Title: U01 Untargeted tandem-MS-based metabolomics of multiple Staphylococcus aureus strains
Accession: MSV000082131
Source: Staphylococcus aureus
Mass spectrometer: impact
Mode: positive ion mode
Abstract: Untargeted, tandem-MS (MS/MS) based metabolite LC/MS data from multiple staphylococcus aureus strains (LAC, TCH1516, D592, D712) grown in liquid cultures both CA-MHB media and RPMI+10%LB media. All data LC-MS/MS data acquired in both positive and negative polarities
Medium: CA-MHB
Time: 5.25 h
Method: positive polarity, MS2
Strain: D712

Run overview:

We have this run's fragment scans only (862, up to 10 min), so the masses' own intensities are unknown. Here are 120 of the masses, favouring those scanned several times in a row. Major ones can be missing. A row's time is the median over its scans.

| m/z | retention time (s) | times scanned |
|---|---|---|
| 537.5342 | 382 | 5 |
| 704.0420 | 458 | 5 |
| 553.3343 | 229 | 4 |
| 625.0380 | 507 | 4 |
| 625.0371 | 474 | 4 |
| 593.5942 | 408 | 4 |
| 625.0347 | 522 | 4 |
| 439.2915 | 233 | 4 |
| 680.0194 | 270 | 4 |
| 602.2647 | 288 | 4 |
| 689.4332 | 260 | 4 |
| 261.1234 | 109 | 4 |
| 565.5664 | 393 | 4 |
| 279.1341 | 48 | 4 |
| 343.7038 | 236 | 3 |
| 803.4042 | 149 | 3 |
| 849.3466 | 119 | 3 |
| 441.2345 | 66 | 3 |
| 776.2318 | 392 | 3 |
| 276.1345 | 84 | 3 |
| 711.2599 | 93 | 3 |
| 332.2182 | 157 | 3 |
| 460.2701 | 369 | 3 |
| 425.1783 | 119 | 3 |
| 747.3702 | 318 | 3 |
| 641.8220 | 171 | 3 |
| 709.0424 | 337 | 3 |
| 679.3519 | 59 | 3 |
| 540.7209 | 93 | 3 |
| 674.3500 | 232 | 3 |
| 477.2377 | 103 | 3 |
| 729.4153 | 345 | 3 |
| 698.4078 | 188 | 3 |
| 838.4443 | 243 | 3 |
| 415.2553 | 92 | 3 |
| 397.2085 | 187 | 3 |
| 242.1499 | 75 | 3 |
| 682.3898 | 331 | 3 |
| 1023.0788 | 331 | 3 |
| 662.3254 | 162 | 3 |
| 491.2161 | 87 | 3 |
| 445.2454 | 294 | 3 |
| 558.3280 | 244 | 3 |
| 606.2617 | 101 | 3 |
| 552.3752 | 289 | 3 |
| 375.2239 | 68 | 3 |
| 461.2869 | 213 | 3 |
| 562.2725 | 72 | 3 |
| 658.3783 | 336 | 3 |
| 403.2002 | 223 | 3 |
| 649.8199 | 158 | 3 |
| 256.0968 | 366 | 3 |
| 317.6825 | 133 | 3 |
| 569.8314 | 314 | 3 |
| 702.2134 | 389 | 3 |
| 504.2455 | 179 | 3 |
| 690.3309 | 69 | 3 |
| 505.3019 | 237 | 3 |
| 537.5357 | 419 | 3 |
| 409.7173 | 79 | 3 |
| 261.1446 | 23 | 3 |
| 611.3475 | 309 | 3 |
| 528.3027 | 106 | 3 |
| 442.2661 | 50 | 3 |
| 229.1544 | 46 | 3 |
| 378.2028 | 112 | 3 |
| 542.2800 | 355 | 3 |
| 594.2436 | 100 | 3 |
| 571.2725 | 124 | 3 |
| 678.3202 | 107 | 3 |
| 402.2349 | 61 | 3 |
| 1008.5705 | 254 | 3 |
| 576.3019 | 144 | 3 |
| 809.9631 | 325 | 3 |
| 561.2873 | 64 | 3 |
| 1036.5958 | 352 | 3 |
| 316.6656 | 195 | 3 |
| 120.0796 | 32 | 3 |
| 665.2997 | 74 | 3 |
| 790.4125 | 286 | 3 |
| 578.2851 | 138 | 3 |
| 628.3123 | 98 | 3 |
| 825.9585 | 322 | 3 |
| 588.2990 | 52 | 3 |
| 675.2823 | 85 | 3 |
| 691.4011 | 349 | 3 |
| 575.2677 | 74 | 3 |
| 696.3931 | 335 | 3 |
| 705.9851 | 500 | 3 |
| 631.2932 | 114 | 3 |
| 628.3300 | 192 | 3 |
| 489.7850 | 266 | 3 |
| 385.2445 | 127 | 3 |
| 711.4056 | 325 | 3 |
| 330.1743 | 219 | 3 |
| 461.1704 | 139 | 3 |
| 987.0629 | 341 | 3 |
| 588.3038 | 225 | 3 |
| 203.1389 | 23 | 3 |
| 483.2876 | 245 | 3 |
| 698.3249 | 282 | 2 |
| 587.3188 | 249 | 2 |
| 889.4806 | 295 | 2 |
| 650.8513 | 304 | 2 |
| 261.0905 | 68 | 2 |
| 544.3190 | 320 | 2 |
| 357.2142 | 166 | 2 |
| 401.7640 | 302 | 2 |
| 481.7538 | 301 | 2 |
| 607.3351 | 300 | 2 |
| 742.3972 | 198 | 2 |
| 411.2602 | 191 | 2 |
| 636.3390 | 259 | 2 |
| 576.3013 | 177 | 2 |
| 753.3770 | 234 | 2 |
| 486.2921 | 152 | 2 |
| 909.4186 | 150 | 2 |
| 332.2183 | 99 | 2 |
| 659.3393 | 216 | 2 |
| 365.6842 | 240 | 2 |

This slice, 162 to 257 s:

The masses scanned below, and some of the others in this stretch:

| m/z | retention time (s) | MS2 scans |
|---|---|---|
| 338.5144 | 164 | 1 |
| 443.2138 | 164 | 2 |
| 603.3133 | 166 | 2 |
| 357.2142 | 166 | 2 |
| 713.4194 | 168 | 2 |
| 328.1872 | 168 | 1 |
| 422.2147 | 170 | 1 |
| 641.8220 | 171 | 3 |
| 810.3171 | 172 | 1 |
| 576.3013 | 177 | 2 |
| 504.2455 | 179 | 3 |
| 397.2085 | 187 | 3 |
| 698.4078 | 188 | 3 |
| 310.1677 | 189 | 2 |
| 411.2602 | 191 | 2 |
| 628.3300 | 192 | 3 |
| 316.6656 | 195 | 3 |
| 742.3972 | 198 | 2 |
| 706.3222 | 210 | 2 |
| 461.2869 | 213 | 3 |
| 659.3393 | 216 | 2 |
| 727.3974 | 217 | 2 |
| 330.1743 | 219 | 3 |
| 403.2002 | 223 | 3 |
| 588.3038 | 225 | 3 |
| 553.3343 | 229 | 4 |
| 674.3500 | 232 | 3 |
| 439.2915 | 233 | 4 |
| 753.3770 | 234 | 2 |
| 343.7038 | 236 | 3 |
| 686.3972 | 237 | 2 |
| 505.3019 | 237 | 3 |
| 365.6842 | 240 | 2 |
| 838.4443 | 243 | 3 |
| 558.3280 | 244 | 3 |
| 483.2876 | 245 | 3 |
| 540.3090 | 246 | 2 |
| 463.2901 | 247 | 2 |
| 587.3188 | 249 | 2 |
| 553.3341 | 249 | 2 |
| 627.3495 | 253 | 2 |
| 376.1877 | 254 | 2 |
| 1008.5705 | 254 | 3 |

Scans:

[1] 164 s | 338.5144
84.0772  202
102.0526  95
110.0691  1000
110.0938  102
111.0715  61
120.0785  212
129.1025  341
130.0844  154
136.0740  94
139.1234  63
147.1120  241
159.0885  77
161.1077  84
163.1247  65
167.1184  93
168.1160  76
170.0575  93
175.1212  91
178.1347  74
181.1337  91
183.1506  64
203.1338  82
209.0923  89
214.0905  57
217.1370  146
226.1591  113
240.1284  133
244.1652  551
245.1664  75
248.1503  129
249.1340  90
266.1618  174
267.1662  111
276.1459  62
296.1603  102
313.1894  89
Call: By mass alone: 129.1025 C6H13N2O+.

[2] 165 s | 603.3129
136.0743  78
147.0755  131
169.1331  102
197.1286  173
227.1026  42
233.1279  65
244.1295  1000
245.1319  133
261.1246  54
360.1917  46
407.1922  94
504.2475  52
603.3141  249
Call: Likely CC(C)C(N)C(=O)N1CCCC1C(=O)NC(Cc1ccc(O)cc1)C(=O)N1CCCC1C(=O)NC(CCC(N)=O)C(=O)O or a close isomer (C29H42N6O8, [M+H]+). Class: Polypeptides.
Peak formulas, by exact mass:
136.0743 C8H10NO+
147.0755 C5H11N2O3+
169.1331 C9H17N2O+
197.1286 C10H17N2O2+
233.1279 C13H17N2O2+
603.3141 C29H43N6O8+ precursor

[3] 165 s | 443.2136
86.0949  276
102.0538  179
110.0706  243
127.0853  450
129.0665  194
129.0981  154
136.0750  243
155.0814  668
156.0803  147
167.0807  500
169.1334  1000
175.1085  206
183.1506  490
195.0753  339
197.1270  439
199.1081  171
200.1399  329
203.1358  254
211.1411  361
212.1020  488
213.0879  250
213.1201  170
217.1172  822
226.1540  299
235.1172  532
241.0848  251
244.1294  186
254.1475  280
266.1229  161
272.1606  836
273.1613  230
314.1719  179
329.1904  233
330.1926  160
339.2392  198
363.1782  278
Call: Ion C19H31N4O8+, likely [M+H-H2O]+ of C19H32N4O9; structure open. A better scan would help confirm this.
Peak formulas, by exact mass:
86.0949 C5H12N+
102.0538 C4H8NO2+
110.0706 C5H8N3+
127.0853 C6H11N2O+
129.0665 C5H9N2O2+
136.0750 C8H10NO+
155.0814 C7H11N2O2+
156.0803 C11H10N+
167.0807 C8H11N2O2+
169.1334 C9H17N2O+
195.0753 C9H11N2O3+
197.1270 C10H17N2O2+
199.1081 C9H15N2O3+
212.1020 C9H14N3O3+
213.1201 C5H17N4O5+
217.1172 C9H17N2O4+
226.1540 C11H20N3O2+
241.0848 C15H13O3+
254.1475 C12H20N3O3+
266.1229 C10H20NO7+

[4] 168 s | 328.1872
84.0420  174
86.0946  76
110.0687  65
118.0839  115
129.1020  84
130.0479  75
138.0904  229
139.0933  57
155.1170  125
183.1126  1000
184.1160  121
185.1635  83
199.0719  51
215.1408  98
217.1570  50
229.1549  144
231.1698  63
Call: Tentative composition C15H26N3O5+.
Peak formulas, by exact mass:
86.0946 C5H12N+
129.1020 C6H13N2O+
130.0479 C5H8NO3+
138.0904 C8H12NO+
155.1170 C8H15N2O+
183.1126 C9H15N2O2+
185.1635 C10H21N2O+
199.0719 C8H11N2O4+
229.1549 C11H21N2O3+
231.1698 C11H23N2O3+

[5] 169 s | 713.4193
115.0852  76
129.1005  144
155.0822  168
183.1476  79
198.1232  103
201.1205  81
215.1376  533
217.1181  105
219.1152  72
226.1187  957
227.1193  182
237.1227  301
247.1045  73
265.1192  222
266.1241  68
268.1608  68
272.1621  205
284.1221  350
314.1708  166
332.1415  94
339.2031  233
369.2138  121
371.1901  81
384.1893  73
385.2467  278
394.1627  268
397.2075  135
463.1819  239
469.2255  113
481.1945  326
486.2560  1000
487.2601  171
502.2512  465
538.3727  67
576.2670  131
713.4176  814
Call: Ion C32H57N8O10+, likely [M+H]+ of C32H56N8O10; structure open. A better scan would help confirm this.
Peak formulas, by exact mass:
115.0852 C5H11N2O+
183.1476 C10H19N2O+
198.1232 C9H16N3O2+
215.1376 C10H19N2O3+
219.1152 C17H15+
237.1227 C12H17N2O3+
268.1608 C8H22N5O5+
394.1627 C12H24N7O8+
486.2560 C21H36N5O8+
502.2512 C21H36N5O9+
713.4176 C32H57N8O10+ precursor

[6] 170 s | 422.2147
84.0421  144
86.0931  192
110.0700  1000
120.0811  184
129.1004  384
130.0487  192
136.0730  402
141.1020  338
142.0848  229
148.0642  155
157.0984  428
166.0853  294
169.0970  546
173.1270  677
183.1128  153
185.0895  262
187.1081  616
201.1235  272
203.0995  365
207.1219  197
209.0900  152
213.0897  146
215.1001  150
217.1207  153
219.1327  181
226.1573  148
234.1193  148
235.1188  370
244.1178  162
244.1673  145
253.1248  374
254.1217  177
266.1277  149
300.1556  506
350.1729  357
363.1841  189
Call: Mass differences fit C8H13NO5 to 219.1327. By mass alone: 120.0811 C8H10N+.

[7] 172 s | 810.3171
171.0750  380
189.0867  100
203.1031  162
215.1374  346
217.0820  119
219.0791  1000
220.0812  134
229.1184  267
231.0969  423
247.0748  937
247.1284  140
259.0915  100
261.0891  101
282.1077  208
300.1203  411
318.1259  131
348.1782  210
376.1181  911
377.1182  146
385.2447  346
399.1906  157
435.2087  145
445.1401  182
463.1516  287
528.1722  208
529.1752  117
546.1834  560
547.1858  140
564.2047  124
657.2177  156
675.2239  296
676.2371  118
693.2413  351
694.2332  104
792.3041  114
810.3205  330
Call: Tentative composition C31H52N7O16S+.
Peak formulas, by exact mass:
171.0750 C7H11N2O3+
215.1374 C10H19N2O3+
792.3041 C31H50N7O15S+
810.3205 C31H52N7O16S+ precursor
Chance of each structure for C31H51N7O16S [M+H]+:
0.12 CSCCC(NC(=O)C(N)CC(=O)O)C(=O)NC(CCC(=O)O)C(=O)NC(CO)C(=O)NC(C(=O)NC(CCC(=O)O)C(=O)NC(C(=O)O)C(C)C)C(C)O (in silico)
0.88 other

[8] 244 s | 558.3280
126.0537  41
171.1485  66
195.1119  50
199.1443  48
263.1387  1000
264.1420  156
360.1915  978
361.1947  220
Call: Likely CC(C)C(N)C(=O)NC(C(=O)N1CCCC1C(=O)N1CCCC1C(=O)NC(Cc1ccccc1)C(=O)O)C(C)C or a close isomer (C29H43N5O6, [M+H]+). Class: Polypeptides.
Peak formulas, by exact mass:
126.0537 C6H8NO2+
171.1485 C9H19N2O+
195.1119 C10H15N2O2+
199.1443 C10H19N2O2+
263.1387 C14H19N2O3+
360.1915 C19H26N3O4+

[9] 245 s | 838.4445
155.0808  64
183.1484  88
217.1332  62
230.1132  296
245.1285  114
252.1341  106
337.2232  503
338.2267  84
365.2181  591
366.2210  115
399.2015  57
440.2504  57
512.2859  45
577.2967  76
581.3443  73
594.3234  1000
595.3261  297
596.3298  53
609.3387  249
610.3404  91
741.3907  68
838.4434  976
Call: [M+H]+ of C41H59N9O10; a weak lead is CCC(C)C(NC(=O)C1CCCN1C(=O)CNC(=O)C1CCCN1C(=O)C(Cc1ccccc1)NC(=O)C1CCCN1)C(=O)N1CCCC1C(=O)NC(CC(N)=O)C(=O)O or something close to it. Class: Peptidomimetics.
Peak formulas, by exact mass:
155.0808 C7H11N2O2+
183.1484 C10H19N2O+
217.1332 C13H17N2O+
252.1341 C12H18N3O3+
741.3907 C36H53N8O9+
838.4434 C41H60N9O10+ precursor

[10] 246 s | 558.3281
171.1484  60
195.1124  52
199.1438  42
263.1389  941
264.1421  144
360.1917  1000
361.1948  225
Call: Likely CC(C)C(N)C(=O)NC(C(=O)N1CCCC1C(=O)N1CCCC1C(=O)NC(Cc1ccccc1)C(=O)O)C(C)C or a close isomer (C29H43N5O6, [M+H]+).
Peak formulas, by exact mass:
171.1484 C9H19N2O+
195.1124 C10H15N2O2+
199.1438 C10H19N2O2+
263.1389 C14H19N2O3+
360.1917 C19H26N3O4+

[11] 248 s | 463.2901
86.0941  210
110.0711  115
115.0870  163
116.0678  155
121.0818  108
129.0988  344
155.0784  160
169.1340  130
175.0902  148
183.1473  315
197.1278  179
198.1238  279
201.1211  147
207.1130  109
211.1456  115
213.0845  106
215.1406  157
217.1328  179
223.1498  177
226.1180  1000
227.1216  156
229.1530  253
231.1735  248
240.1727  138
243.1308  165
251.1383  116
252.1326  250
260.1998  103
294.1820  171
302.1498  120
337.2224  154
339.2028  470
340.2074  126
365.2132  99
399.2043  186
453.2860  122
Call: By mass alone: 169.1340 C9H17N2O+, 115.0870 C5H11N2O+.

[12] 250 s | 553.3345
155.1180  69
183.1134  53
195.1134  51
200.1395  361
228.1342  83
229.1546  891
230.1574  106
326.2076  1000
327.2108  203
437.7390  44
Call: [M+H]+ of C26H44N6O7; a weak lead is CCC(C)C(NC(=O)C(N)CC(N)=O)C(=O)N1CCCC1C(=O)N1CCCC1C(=O)NC(CC(C)C)C(=O)O or something close to it. Class: Polypeptides.
Peak formulas, by exact mass:
155.1180 C8H15N2O+
183.1134 C9H15N2O2+
195.1134 C10H15N2O2+
228.1342 C10H18N3O3+
229.1546 C11H21N2O3+

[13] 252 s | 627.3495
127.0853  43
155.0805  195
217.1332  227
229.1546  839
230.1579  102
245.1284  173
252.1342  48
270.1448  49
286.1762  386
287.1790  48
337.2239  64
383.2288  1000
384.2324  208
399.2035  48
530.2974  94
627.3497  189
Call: Likely Isoleucine, L-prolyl-phenylalanyl-prolylglycyl-prolyl-, CCC(C)C(NC(=O)C1CCCN1C(=O)CNC(=O)C1CCCN1C(=O)C(Cc1ccccc1)NC(=O)C1CCCN1)C(=O)O or a close isomer (C32H46N6O7, [M+H]+). Class: Polypeptides.
Peak formulas, by exact mass:
127.0853 C6H11N2O+
155.0805 C7H11N2O2+
217.1332 C13H17N2O+
229.1546 C11H21N2O3+
245.1284 C14H17N2O2+
252.1342 C12H18N3O3+
399.2035 C21H27N4O4+
627.3497 C32H47N6O7+ precursor

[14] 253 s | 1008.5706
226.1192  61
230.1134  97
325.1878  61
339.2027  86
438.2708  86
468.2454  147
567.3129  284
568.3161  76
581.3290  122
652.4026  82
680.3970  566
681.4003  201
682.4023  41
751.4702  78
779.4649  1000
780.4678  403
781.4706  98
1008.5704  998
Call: [M+H]+ of C46H77N11O14; a weak lead is CCC(C)C(NC(=O)C(CCC(=O)O)NC(=O)C(CC(C)C)NC(=O)C(CCC(N)=O)NC(=O)C1CCCN1C(=O)C(N)C(C)C)C(=O)NC(C(=O)N1CCCC1C(=O)NC(CC(N)=O)C(=O)O)C(C)C or something close to it.

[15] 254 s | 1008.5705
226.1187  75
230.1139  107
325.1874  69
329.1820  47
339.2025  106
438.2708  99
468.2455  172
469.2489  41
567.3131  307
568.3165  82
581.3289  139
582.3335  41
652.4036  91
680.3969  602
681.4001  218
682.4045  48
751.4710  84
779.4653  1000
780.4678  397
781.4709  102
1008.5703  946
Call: [M+H]+ of C46H77N11O14; a weak lead is CCC(C)C(NC(=O)C(CCC(=O)O)NC(=O)C(CC(C)C)NC(=O)C(CCC(N)=O)NC(=O)C1CCCN1C(=O)C(N)C(C)C)C(=O)NC(C(=O)N1CCCC1C(=O)NC(CC(N)=O)C(=O)O)C(C)C or something close to it.

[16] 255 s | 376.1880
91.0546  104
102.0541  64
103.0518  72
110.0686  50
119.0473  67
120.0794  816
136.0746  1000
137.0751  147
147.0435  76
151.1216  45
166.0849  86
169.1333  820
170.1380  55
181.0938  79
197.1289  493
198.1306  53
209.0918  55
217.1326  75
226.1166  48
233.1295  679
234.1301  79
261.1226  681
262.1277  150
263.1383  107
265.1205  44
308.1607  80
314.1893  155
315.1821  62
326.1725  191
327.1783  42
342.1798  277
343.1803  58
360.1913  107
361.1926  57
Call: Tentative composition C19H26N3O5+. This spectrum alone may not be enough to confirm it.
Peak formulas, by exact mass:
91.0546 C7H7+
102.0541 C4H8NO2+
120.0794 C8H10N+
136.0746 C8H10NO+
147.0435 C9H7O2+
151.1216 C9H15N2+
166.0849 C9H12NO2+
169.1333 C9H17N2O+
197.1289 C10H17N2O2+
209.0918 C10H13N2O3+
217.1326 C13H17N2O+
226.1166 C10H16N3O3+
233.1295 C18H17+
261.1226 C14H17N2O3+
263.1383 C14H19N2O3+
265.1205 C18H17O2+
308.1607 C15H22N3O4+
Chance of each structure for C19H25N3O5 [M+H]+:
0.26 Pro-Tyr-Pro, O=C(NC(Cc1ccc(O)cc1)C(=O)N1CCCC1C(=O)O)C1CCCN1
0.74 other

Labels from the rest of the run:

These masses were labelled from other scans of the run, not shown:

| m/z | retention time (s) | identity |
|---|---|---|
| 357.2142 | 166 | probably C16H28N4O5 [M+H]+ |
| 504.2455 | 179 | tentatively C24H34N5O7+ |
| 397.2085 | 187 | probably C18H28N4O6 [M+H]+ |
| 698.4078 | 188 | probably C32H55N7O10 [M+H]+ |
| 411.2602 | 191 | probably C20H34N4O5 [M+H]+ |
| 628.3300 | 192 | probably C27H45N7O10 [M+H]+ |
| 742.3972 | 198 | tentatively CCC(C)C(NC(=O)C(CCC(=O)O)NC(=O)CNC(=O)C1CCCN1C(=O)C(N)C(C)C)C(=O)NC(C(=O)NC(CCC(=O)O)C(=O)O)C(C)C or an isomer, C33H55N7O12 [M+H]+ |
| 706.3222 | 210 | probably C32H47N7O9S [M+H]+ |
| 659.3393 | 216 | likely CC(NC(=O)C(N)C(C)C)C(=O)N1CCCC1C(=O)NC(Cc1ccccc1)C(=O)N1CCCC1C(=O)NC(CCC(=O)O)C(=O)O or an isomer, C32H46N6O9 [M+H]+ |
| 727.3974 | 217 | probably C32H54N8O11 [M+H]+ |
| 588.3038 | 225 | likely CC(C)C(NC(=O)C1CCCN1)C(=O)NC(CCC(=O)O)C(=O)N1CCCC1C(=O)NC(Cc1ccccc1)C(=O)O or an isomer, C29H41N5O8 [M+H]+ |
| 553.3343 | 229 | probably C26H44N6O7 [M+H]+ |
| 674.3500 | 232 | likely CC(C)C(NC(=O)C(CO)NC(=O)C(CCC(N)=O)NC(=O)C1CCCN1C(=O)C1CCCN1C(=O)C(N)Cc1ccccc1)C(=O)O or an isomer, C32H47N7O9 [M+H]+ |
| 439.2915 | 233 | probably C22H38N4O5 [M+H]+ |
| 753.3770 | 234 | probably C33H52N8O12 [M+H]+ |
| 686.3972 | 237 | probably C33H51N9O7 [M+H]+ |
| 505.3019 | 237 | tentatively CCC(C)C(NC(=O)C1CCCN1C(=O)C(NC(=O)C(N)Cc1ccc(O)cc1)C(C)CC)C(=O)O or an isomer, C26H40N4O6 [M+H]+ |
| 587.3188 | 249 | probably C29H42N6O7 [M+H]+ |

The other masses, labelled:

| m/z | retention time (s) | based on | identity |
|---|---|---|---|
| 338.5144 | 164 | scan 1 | unknown |
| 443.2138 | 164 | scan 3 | probably C19H32N4O9 [M+H-H2O]+ |
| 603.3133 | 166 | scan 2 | likely CC(C)C(N)C(=O)N1CCCC1C(=O)NC(Cc1ccc(O)cc1)C(=O)N1CCCC1C(=O)NC(CCC(N)=O)C(=O)O or an isomer, C29H42N6O8 [M+H]+ |
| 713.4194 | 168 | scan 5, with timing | probably [2M+H]+ of the molecule that gives 357.2142 (C16H28N4O5) |
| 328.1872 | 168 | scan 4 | tentatively C15H26N3O5+ |
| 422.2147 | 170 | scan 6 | unknown |
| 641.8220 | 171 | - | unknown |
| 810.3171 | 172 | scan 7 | tentatively C31H52N7O16S+ |
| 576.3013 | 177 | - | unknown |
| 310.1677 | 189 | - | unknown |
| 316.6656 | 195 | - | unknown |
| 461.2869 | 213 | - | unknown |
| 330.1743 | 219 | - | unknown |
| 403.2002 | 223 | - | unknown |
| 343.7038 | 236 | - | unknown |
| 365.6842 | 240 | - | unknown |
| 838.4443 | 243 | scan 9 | tentatively CCC(C)C(NC(=O)C1CCCN1C(=O)CNC(=O)C1CCCN1C(=O)C(Cc1ccccc1)NC(=O)C1CCCN1)C(=O)N1CCCC1C(=O)NC(CC(N)=O)C(=O)O or an isomer, C41H59N9O10 [M+H]+ |
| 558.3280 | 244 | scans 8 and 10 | likely CC(C)C(N)C(=O)NC(C(=O)N1CCCC1C(=O)N1CCCC1C(=O)NC(Cc1ccccc1)C(=O)O)C(C)C or an isomer, C29H43N5O6 [M+H]+ |
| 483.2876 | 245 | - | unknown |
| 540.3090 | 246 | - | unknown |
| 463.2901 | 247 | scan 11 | unknown |
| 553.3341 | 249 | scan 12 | tentatively CCC(C)C(NC(=O)C(N)CC(N)=O)C(=O)N1CCCC1C(=O)N1CCCC1C(=O)NC(CC(C)C)C(=O)O or an isomer, C26H44N6O7 [M+H]+ |
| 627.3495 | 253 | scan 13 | likely Isoleucine, L-prolyl-phenylalanyl-prolylglycyl-prolyl- or an isomer, C32H46N6O7 [M+H]+ |
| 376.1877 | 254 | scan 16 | tentatively C19H26N3O5+ |
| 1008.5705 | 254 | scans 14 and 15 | tentatively CCC(C)C(NC(=O)C(CCC(=O)O)NC(=O)C(CC(C)C)NC(=O)C(CCC(N)=O)NC(=O)C1CCCN1C(=O)C(N)C(C)C)C(=O)NC(C(=O)N1CCCC1C(=O)NC(CC(N)=O)C(=O)O)C(C)C or an isomer, C46H77N11O14 [M+H]+ |

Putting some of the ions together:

- At 166 s, 2 masses probably come from one molecule, C16H28N4O5: 357.2142 [M+H]+ and 713.4194 [2M+H]+.